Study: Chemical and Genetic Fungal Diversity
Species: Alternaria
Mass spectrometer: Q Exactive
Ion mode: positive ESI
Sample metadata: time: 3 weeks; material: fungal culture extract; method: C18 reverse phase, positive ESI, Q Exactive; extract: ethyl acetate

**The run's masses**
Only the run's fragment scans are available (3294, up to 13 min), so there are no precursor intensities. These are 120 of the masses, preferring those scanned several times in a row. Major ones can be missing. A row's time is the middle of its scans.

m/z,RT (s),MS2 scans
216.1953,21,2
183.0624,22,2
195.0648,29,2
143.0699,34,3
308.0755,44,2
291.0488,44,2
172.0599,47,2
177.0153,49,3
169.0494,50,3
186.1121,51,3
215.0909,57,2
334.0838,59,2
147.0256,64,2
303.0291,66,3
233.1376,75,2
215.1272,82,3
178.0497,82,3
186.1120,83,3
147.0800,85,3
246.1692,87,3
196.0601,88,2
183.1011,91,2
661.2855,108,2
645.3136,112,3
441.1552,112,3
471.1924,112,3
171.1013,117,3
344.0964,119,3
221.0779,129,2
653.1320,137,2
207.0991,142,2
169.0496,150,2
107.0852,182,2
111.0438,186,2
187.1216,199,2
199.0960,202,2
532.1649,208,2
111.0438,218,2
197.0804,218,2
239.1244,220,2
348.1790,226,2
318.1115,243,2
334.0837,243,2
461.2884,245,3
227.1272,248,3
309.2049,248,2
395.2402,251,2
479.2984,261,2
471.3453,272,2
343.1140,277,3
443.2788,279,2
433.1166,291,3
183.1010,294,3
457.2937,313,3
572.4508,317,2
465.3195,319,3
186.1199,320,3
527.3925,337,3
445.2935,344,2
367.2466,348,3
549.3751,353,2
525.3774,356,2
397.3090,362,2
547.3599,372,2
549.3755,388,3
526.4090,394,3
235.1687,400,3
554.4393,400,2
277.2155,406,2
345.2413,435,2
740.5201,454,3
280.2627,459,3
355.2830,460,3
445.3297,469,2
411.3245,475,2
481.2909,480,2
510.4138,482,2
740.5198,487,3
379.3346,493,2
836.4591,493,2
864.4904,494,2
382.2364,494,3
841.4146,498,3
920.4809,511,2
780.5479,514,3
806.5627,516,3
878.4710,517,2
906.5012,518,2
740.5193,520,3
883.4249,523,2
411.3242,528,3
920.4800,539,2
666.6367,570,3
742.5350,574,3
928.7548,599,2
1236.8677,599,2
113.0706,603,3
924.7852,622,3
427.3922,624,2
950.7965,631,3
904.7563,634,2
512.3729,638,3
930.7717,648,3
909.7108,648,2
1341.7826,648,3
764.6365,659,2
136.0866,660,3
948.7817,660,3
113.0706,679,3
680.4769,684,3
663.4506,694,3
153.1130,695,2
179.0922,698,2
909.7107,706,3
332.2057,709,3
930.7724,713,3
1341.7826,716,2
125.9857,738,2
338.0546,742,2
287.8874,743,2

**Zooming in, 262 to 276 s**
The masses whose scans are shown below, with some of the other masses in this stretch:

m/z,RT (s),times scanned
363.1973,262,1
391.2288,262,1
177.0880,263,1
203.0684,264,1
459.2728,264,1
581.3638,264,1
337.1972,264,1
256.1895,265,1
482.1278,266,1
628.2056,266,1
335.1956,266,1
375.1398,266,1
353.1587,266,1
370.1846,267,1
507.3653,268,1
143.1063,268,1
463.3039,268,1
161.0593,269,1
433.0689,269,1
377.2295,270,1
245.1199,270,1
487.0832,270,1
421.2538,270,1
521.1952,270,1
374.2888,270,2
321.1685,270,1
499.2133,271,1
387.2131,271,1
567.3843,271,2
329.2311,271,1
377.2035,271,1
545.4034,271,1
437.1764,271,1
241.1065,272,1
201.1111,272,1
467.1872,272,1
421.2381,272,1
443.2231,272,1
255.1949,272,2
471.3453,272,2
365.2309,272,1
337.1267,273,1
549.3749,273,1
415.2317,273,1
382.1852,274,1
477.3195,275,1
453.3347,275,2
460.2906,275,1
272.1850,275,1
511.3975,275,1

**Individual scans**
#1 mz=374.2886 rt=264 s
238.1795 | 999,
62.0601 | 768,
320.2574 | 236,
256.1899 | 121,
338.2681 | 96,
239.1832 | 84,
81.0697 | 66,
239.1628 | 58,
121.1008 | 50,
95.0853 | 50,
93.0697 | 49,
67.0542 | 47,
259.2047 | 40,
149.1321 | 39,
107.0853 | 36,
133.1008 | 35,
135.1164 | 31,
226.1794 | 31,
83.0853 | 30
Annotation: C20H40NO5+; most likely C20H39NO5 as [M+H]+. No structure assigned.
Peak assignments: m/z 62.0601 C2H8NO+; m/z 67.0542 C5H7+; m/z 81.0697 C6H9+; m/z 93.0697 C7H9+; m/z 95.0853 C7H11+; m/z 256.1899 C14H26NO3+; m/z 320.2574 C20H34NO2+; m/z 338.2681 C20H36NO3+

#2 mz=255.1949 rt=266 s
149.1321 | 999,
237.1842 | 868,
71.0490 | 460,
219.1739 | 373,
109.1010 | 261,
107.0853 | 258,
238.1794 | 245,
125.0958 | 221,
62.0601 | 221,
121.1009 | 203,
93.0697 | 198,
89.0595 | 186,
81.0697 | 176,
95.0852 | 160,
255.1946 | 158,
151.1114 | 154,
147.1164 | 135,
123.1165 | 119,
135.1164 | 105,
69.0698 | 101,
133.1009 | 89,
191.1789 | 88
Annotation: Ion formula C15H27O3+; adduct and structure open.
Peak assignments: m/z 69.0698 C5H9+; m/z 71.0490 C4H7O+; m/z 81.0697 C6H9+; m/z 93.0697 C7H9+; m/z 95.0852 C7H11+; m/z 107.0853 C8H11+; m/z 109.1010 C8H13+; m/z 123.1165 C9H15+; m/z 125.0958 C8H13O+; m/z 133.1009 C10H13+; m/z 135.1164 C10H15+; m/z 149.1321 C11H17+; m/z 151.1114 C10H15O+; m/z 191.1789 C14H23+; m/z 219.1739 C15H23O+; m/z 237.1842 C15H25O2+; m/z 255.1946 C15H27O3+ precursor

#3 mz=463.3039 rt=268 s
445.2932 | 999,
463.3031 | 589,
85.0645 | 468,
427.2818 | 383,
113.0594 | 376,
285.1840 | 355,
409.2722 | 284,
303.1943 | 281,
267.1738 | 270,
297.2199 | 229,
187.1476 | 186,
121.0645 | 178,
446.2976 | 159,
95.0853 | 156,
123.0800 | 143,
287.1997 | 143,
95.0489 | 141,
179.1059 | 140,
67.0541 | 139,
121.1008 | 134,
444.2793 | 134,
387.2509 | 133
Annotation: Ion formula C27H43O6+; adduct and structure open.
Peak assignments: m/z 67.0541 C5H7+; m/z 85.0645 C5H9O+; m/z 95.0489 C6H7O+; m/z 95.0853 C7H11+; m/z 113.0594 C6H9O2+; m/z 121.0645 C8H9O+; m/z 123.0800 C8H11O+; m/z 179.1059 C11H15O2+; m/z 187.1476 C14H19+; m/z 285.1840 C19H25O2+; m/z 287.1997 C19H27O2+; m/z 297.2199 C21H29O+; m/z 303.1943 C19H27O3+; m/z 387.2509 C24H35O4+; m/z 409.2722 C27H37O3+; m/z 427.2818 C27H39O4+; m/z 445.2932 C27H41O5+; m/z 463.3031 C27H43O6+ precursor

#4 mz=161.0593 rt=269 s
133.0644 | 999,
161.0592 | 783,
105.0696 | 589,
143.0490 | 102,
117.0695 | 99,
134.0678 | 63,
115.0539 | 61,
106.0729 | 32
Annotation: Ion formula C10H9O2+; adduct and structure open.
Structure candidates for C10H8O2 [M+H]+, most likely first: Viburtinal, Cc1cocc2c(C=O)ccc1-2, p=0.09; 3-methyl-1-benzofuran-7-carbaldehyde, Cc1coc2c(C=O)cccc12, p=0.04; none of these, p=0.87
Peak assignments: m/z 105.0696 C8H9+; m/z 115.0539 C9H7+; m/z 117.0695 C9H9+; m/z 133.0644 C9H9O+; m/z 143.0490 C10H7O+; m/z 161.0592 C10H9O2+ precursor

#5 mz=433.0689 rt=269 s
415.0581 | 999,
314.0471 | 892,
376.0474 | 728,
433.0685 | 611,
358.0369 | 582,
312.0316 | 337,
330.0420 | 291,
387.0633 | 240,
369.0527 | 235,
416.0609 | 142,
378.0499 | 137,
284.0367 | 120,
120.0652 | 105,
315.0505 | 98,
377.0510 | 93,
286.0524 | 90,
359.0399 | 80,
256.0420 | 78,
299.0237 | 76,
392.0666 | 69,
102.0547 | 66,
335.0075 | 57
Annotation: Probably not a sample metabolite as such: iron adduct ion, FeC18H21N2O7+.

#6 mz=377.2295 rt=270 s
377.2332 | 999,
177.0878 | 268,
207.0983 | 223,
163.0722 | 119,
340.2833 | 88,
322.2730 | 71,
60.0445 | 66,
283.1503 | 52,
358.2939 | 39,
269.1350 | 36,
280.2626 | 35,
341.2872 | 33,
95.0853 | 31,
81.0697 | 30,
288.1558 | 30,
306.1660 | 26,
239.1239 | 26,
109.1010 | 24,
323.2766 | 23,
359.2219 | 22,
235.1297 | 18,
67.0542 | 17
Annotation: Best ion formula, uncertain: C22H33O5+. This scan alone may not settle the call.

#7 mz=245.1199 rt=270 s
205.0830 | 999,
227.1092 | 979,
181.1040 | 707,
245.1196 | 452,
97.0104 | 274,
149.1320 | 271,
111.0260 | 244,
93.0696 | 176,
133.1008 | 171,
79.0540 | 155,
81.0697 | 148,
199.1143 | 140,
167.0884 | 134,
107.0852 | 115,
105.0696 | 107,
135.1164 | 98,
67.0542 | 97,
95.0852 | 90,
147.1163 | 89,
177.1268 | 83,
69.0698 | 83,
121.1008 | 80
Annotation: Ion formula C12H21O3S+; adduct and structure open.
Peak assignments: m/z 67.0542 C5H7+; m/z 69.0698 C5H9+; m/z 79.0540 C6H7+; m/z 81.0697 C6H9+; m/z 93.0696 C7H9+; m/z 95.0852 C7H11+; m/z 97.0104 C5H5S+; m/z 105.0696 C8H9+; m/z 107.0852 C8H11+; m/z 111.0260 C6H7S+; m/z 133.1008 C10H13+; m/z 135.1164 C10H15+; m/z 147.1163 C11H15+; m/z 149.1320 C11H17+; m/z 167.0884 C10H15S+; m/z 177.1268 C12H17O+; m/z 181.1040 C11H17S+; m/z 199.1143 C11H19OS+; m/z 227.1092 C12H19O2S+; m/z 245.1196 C12H21O3S+ precursor

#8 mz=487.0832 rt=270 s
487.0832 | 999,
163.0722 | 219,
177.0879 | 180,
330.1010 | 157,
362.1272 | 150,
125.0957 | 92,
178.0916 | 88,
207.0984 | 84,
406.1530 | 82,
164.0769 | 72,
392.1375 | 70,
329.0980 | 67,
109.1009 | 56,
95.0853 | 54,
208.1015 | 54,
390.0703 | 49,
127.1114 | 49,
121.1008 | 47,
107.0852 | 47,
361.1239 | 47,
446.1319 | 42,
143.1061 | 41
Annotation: Best ion formula, uncertain: C21H20NaO12+. This scan alone may not settle the call.
Peak assignments: m/z 95.0853 C7H11+; m/z 107.0852 C8H11+; m/z 109.1009 C8H13+; m/z 125.0957 C8H13O+; m/z 163.0722 C8H12NaO2+; m/z 177.0879 C9H14NaO2+; m/z 487.0832 C21H20NaO12+ precursor

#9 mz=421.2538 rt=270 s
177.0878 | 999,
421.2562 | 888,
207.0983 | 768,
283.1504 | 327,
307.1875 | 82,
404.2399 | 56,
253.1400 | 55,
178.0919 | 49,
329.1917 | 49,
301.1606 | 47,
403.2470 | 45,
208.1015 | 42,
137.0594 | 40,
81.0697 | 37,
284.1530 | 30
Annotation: Ranked ion formulas (unconfirmed): C22H38NaO6+, score 0.08. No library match.

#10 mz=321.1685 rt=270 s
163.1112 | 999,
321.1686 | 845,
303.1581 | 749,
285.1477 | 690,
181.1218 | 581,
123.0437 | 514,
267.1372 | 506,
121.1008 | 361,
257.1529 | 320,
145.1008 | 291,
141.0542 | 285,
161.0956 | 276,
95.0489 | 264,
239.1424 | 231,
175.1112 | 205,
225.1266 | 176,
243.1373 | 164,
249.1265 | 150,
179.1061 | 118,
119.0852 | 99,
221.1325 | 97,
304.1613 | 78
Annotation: C18H25O5+; most likely C18H24O5 as [M+H]+. No structure assigned.
Structure candidates for C18H24O5 [M+H]+, most likely first: CC12CCC3C(CCC4(O)C(O)C(=O)C=CC34O)C1CCC2=O, p=0.04; Tricycloalternarene L, CC(CCC(=O)O)C1=CCC2(C)OC3=C(CC12)C(=O)CCC3O, p=0.03; Tricycloalternarene a, CC(CCC(=O)O)C1=CCC2(C)OC3=C(CC12)C(=O)C(O)CC3, p=0.03; none of these, p=0.90
Peak assignments: m/z 95.0489 C6H7O+; m/z 119.0852 C9H11+; m/z 123.0437 C7H7O2+; m/z 141.0542 C7H9O3+; m/z 145.1008 C11H13+; m/z 161.0956 C11H13O+; m/z 163.1112 C11H15O+; m/z 175.1112 C12H15O+; m/z 179.1061 C11H15O2+; m/z 181.1218 C11H17O2+; m/z 221.1325 C17H17+; m/z 225.1266 C16H17O+; m/z 239.1424 C17H19O+; m/z 243.1373 C16H19O2+; m/z 249.1265 C18H17O+; m/z 257.1529 C17H21O2+; m/z 267.1372 C18H19O2+; m/z 285.1477 C18H21O3+; m/z 303.1581 C18H23O4+; m/z 321.1686 C18H25O5+ precursor

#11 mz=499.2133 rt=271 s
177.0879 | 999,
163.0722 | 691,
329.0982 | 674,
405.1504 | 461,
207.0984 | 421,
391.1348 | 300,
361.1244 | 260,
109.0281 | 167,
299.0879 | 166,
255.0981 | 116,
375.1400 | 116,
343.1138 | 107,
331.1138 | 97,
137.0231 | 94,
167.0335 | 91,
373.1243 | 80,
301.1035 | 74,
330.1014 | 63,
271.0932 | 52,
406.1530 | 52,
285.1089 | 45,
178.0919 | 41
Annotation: Best ion formula, uncertain: C22H36NaO11+. This ion alone may not settle the call.
Peak assignments: m/z 109.0281 C6H5O2+; m/z 137.0231 C7H5O3+; m/z 163.0722 C8H12NaO2+; m/z 167.0335 C8H7O4+; m/z 177.0879 C9H14NaO2+; m/z 207.0984 C10H16NaO3+

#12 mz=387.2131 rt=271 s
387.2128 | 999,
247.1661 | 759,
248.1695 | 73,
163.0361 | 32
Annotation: C21H32NaO5+; most likely C21H32O5 as [M+Na]+. No structure assigned.
Structure candidates for C21H32O5 [M+Na]+, most likely first: Talarolutin B, CC1CC(=O)C2=C(O1)OC1(C)CCC3C(C)(C)C(O)CC(O)C3(C)C1C2, p=0.22; Tricycloalternarene 6a, CC(CCC(O)C(C)(C)O)C1=CCC2(C)OC3=C(CC12)C(=O)CCC3O, p=0.11; Tricycloalternarene E, CC(CO)CCCC(C)C1=CCC2(C)OC3=C(CC12O)C(=O)C(O)CC3, p=0.11; Tricycloalternarene 6b, CC(CCC(O)C(C)(C)O)C1=CCC2(C)OC3=C(CC12)C(=O)C(O)CC3, p=0.08; none of these, p=0.48
Peak assignments: m/z 163.0361 C7H8NaO3+; m/z 247.1661 C14H24NaO2+; m/z 387.2128 C21H32NaO5+ precursor

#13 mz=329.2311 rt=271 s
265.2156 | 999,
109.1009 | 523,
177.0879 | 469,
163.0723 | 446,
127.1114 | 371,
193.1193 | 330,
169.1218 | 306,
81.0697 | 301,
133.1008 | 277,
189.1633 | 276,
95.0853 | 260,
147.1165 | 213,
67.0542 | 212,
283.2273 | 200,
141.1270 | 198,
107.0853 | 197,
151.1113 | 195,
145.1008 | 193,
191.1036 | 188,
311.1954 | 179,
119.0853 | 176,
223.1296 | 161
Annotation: C18H33O5+; most likely C18H32O5 as [M+H]+. No structure assigned.
Peak assignments: m/z 67.0542 C5H7+; m/z 81.0697 C6H9+; m/z 95.0853 C7H11+; m/z 107.0853 C8H11+; m/z 109.1009 C8H13+; m/z 119.0853 C9H11+; m/z 127.1114 C8H15O+; m/z 133.1008 C10H13+; m/z 141.1270 C9H17O+; m/z 145.1008 C11H13+; m/z 147.1165 C11H15+; m/z 151.1113 C10H15O+; m/z 169.1218 C10H17O2+; m/z 265.2156 C17H29O2+

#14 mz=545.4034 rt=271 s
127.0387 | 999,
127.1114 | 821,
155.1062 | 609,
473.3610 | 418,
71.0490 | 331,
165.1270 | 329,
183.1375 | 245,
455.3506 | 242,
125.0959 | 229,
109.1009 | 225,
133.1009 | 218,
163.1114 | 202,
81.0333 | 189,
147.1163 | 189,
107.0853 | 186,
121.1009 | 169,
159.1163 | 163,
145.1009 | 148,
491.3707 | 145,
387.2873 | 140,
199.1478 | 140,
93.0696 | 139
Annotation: Best ion formula, uncertain: C30H57O8+. This ion alone may not settle the call.
Peak assignments: m/z 71.0490 C4H7O+; m/z 81.0333 C5H5O+; m/z 93.0696 C7H9+; m/z 107.0853 C8H11+; m/z 109.1009 C8H13+; m/z 125.0959 C8H13O+; m/z 127.0387 C6H7O3+; m/z 127.1114 C8H15O+; m/z 133.1009 C10H13+; m/z 145.1009 C11H13+; m/z 147.1163 C11H15+; m/z 155.1062 C9H15O2+; m/z 159.1163 C12H15+; m/z 163.1114 C11H15O+; m/z 165.1270 C11H17O+; m/z 183.1375 C11H19O2+; m/z 199.1478 C15H19+; m/z 455.3506 C30H47O3+; m/z 473.3610 C30H49O4+; m/z 491.3707 C30H51O5+

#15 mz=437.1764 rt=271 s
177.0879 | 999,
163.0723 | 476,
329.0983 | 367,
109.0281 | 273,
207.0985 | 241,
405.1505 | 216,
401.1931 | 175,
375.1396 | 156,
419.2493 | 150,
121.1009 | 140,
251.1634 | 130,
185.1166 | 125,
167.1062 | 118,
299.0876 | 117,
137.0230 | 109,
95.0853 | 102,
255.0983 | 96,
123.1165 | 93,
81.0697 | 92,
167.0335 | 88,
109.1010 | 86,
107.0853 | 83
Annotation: Mass differences fit CH4O to 405.1505. By mass alone: 123.1165 C9H15+, 109.1010 C8H13+, 109.0281 C6H5O2+, 107.0853 C8H11+, 95.0853 C7H11+, 81.0697 C6H9+. Ranked ion formulas (unconfirmed): C20H30NaO9+, score 0.16. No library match.

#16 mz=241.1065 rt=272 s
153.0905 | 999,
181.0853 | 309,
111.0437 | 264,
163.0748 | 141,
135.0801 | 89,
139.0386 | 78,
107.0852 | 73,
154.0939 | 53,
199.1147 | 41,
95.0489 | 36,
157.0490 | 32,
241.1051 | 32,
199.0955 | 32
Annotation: C12H17O5+; most likely C12H16O5 as [M+H]+. No structure assigned.
Peak assignments: m/z 107.0852 C8H11+; m/z 111.0437 C6H7O2+; m/z 135.0801 C9H11O+; m/z 139.0386 C7H7O3+; m/z 153.0905 C9H13O2+; m/z 163.0748 C10H11O2+; m/z 181.0853 C10H13O3+; m/z 241.1051 C12H17O5+ precursor

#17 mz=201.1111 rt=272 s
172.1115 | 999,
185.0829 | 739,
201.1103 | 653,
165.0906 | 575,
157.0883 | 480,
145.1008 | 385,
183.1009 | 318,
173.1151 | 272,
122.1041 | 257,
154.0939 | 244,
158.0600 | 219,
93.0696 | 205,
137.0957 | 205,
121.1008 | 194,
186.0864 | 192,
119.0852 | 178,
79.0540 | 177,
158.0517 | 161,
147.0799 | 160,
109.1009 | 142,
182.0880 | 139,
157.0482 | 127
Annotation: Ion formula C10H17O4+; adduct and structure open. This scan alone may not settle the call.

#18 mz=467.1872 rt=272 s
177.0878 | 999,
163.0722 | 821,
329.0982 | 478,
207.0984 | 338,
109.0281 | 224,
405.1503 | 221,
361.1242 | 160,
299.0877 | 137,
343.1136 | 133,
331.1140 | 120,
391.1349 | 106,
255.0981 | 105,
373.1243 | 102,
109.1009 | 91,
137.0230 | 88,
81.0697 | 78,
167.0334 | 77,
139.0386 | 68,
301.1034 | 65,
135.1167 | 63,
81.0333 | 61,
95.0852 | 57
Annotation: By mass alone: 139.0386 C7H7O3+, 135.1167 C10H15+, 109.1009 C8H13+, 109.0281 C6H5O2+, 95.0852 C7H11+, 81.0697 C6H9+, 81.0333 C5H5O+. No confident formula. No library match.

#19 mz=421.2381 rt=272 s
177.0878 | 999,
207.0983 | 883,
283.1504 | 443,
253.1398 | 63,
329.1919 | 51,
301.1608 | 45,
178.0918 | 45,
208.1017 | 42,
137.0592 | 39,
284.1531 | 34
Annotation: Likely COCOCN(COC)c1nc(N(COC)COC)nc(N(COC)COC)n1 (C16H32N6O7, [M+H]+).
Structure candidates for C16H32N6O7 [M+H]+, most likely first: COCOCN(COC)c1nc(N(COC)COC)nc(N(COC)COC)n1, p=0.76; none of these, p=0.24
Peak assignments: m/z 177.0878 C7H9N6+; m/z 207.0983 C8H11N6O+; m/z 301.1608 C11H21N6O4+; m/z 329.1919 C13H25N6O4+

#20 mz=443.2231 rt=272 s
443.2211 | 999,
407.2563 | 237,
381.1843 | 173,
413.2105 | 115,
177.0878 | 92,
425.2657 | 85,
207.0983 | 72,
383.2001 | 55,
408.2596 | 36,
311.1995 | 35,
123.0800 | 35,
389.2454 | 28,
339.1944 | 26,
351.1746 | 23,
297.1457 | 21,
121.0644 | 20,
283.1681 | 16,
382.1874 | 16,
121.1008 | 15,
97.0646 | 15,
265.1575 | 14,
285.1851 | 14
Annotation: Ion formula C16H32N6NaO7+; adduct and structure open.
Peak assignments: m/z 97.0646 C6H9O+; m/z 121.0644 C8H9O+; m/z 123.0800 C8H11O+; m/z 351.1746 C13H24N6NaO4+; m/z 381.1843 C14H26N6NaO5+; m/z 383.2001 C14H28N6NaO5+; m/z 413.2105 C15H30N6NaO6+; m/z 443.2211 C16H32N6NaO7+ precursor

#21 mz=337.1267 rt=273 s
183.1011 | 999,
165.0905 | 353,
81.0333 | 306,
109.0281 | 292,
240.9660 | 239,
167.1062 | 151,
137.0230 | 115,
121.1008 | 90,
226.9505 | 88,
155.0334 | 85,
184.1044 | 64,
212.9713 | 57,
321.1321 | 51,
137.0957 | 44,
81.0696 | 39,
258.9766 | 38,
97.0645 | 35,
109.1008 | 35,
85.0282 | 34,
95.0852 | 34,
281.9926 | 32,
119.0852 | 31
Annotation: C17H21O7+; most likely C17H20O7 as [M+H]+. No structure assigned. This scan alone may not settle the call.
Peak assignments: m/z 81.0333 C5H5O+; m/z 109.0281 C6H5O2+; m/z 137.0230 C7H5O3+; m/z 137.0957 C9H13O+; m/z 155.0334 C7H7O4+; m/z 165.0905 C10H13O2+; m/z 167.1062 C10H15O2+; m/z 183.1011 C10H15O3+

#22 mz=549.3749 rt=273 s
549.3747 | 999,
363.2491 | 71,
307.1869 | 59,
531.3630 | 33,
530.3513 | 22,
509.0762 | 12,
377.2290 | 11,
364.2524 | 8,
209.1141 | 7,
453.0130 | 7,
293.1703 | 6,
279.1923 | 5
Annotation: C30H54NaO7+; most likely C30H54O7 as [M+Na]+. No structure assigned.
Peak assignments: m/z 209.1141 C10H18NaO3+; m/z 279.1923 C15H28NaO3+; m/z 307.1869 C16H28NaO4+; m/z 363.2491 C20H36NaO4+; m/z 377.2290 C20H34NaO5+; m/z 531.3630 C30H52NaO6+; m/z 549.3747 C30H54NaO7+ precursor

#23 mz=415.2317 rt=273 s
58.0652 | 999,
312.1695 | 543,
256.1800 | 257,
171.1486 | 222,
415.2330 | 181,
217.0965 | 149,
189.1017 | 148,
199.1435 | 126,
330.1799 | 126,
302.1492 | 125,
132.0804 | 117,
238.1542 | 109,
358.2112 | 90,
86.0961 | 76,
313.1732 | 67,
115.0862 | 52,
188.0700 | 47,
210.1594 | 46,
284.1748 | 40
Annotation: Level 2: Tentoxin | C22H30N4O4 | [M+H]+ | CC(C)CC1NC(=O)C(C)N(C)C(=O)CNC(=O)C(=Cc2ccccc2)N(C)C1=O A positional isomer or stereoisomer could give the same spectrum.
Peak assignments: m/z 58.0652 C3H8N+; m/z 86.0961 C5H12N+; m/z 115.0862 C5H11N2O+; m/z 132.0804 C9H10N+; m/z 171.1486 C9H19N2O+; m/z 188.0700 C11H10NO2+; m/z 189.1017 C11H13N2O+; m/z 199.1435 C10H19N2O2+; m/z 210.1594 C11H20N3O+; m/z 217.0965 C12H13N2O2+; m/z 238.1542 C12H20N3O2+; m/z 256.1800 C16H22N3+; m/z 284.1748 C17H22N3O+; m/z 302.1492 C16H20N3O3+; m/z 312.1695 C18H22N3O2+; m/z 330.1799 C18H24N3O3+; m/z 358.2112 C20H28N3O3+; m/z 415.2330 C22H31N4O4+ precursor

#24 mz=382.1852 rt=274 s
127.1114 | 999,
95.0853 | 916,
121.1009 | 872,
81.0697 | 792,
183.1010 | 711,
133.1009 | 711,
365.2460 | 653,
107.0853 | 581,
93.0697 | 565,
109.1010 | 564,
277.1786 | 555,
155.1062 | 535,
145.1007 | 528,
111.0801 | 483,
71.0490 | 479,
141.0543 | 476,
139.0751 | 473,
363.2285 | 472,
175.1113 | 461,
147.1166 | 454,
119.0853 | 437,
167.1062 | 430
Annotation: Best ion formula, uncertain: C19H28NO7+.
Peak assignments: m/z 71.0490 C4H7O+; m/z 81.0697 C6H9+; m/z 93.0697 C7H9+; m/z 95.0853 C7H11+; m/z 107.0853 C8H11+; m/z 109.1010 C8H13+; m/z 111.0801 C7H11O+; m/z 119.0853 C9H11+; m/z 127.1114 C8H15O+; m/z 133.1009 C10H13+; m/z 139.0751 C8H11O2+; m/z 141.0543 C7H9O3+; m/z 145.1007 C11H13+; m/z 147.1166 C11H15+; m/z 155.1062 C9H15O2+; m/z 167.1062 C10H15O2+; m/z 175.1113 C12H15O+; m/z 183.1010 C10H15O3+; m/z 277.1786 C17H25O3+

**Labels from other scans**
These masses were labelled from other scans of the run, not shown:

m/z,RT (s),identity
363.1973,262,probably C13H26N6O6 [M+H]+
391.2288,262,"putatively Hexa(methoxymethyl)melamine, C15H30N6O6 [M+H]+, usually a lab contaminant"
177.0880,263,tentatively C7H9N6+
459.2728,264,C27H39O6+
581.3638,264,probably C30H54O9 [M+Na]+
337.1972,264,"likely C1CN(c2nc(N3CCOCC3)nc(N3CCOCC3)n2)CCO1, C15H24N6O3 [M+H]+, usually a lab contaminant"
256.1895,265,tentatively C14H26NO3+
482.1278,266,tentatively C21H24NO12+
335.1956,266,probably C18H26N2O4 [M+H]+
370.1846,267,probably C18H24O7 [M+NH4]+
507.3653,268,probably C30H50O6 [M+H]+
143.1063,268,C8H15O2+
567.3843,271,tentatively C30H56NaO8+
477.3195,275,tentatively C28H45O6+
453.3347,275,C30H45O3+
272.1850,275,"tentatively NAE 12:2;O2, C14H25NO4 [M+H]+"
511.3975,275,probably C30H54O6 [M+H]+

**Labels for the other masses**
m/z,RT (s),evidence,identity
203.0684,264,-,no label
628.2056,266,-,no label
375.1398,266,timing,probably [M+Na]+ of the molecule that gives 370.1846 (C18H24O7)
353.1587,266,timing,probably [M+H]+ of the molecule that gives 370.1846 (C18H24O7)
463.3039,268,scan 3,C27H43O6+
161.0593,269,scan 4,C10H9O2+
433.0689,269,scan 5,probably an iron adduct ion
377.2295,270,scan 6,tentatively C22H33O5+
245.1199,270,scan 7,C12H21O3S+
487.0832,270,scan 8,tentatively C21H20NaO12+
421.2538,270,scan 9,no label
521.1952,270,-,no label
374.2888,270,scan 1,probably C20H39NO5 [M+H]+
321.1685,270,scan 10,probably C18H24O5 [M+H]+
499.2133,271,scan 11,tentatively C22H36NaO11+
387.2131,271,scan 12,probably C21H32O5 [M+Na]+
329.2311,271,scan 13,probably C18H32O5 [M+H]+
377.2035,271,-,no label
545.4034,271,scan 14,tentatively C30H57O8+
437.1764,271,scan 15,no label
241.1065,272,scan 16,probably C12H16O5 [M+H]+
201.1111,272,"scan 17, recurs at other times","probably C10H17O4+ (perhaps background, or a peak's tail)"
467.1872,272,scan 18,no label
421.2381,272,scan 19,"likely COCOCN(COC)c1nc(N(COC)COC)nc(N(COC)COC)n1, C16H32N6O7 [M+H]+, usually a lab contaminant"
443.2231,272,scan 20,C16H32N6NaO7+
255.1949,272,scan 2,C15H27O3+
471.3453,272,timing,probably [M+H-2H2O]+ of the molecule that gives 507.3653 (C30H50O6)
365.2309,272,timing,probably [M+H]+ of the molecule that gives 387.2131 (C21H32O5)
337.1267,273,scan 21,probably C17H20O7 [M+H]+
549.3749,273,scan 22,probably C30H54O7 [M+Na]+
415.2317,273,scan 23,"putatively Tentoxin or an isomer, C22H30N4O4 [M+H]+"
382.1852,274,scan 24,tentatively C19H28NO7+
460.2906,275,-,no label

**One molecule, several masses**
- At 267 s, 3 masses probably come from one molecule, C18H24O7: 370.1846 [M+NH4]+, 353.1587 [M+H]+ and 375.1398 [M+Na]+.
- At 268 s, 2 masses probably come from one molecule, C30H50O6: 507.3653 [M+H]+ and 471.3453 [M+H-2H2O]+.
- At 271 s, 2 masses probably come from one molecule, C21H32O5: 387.2131 [M+Na]+ and 365.2309 [M+H]+.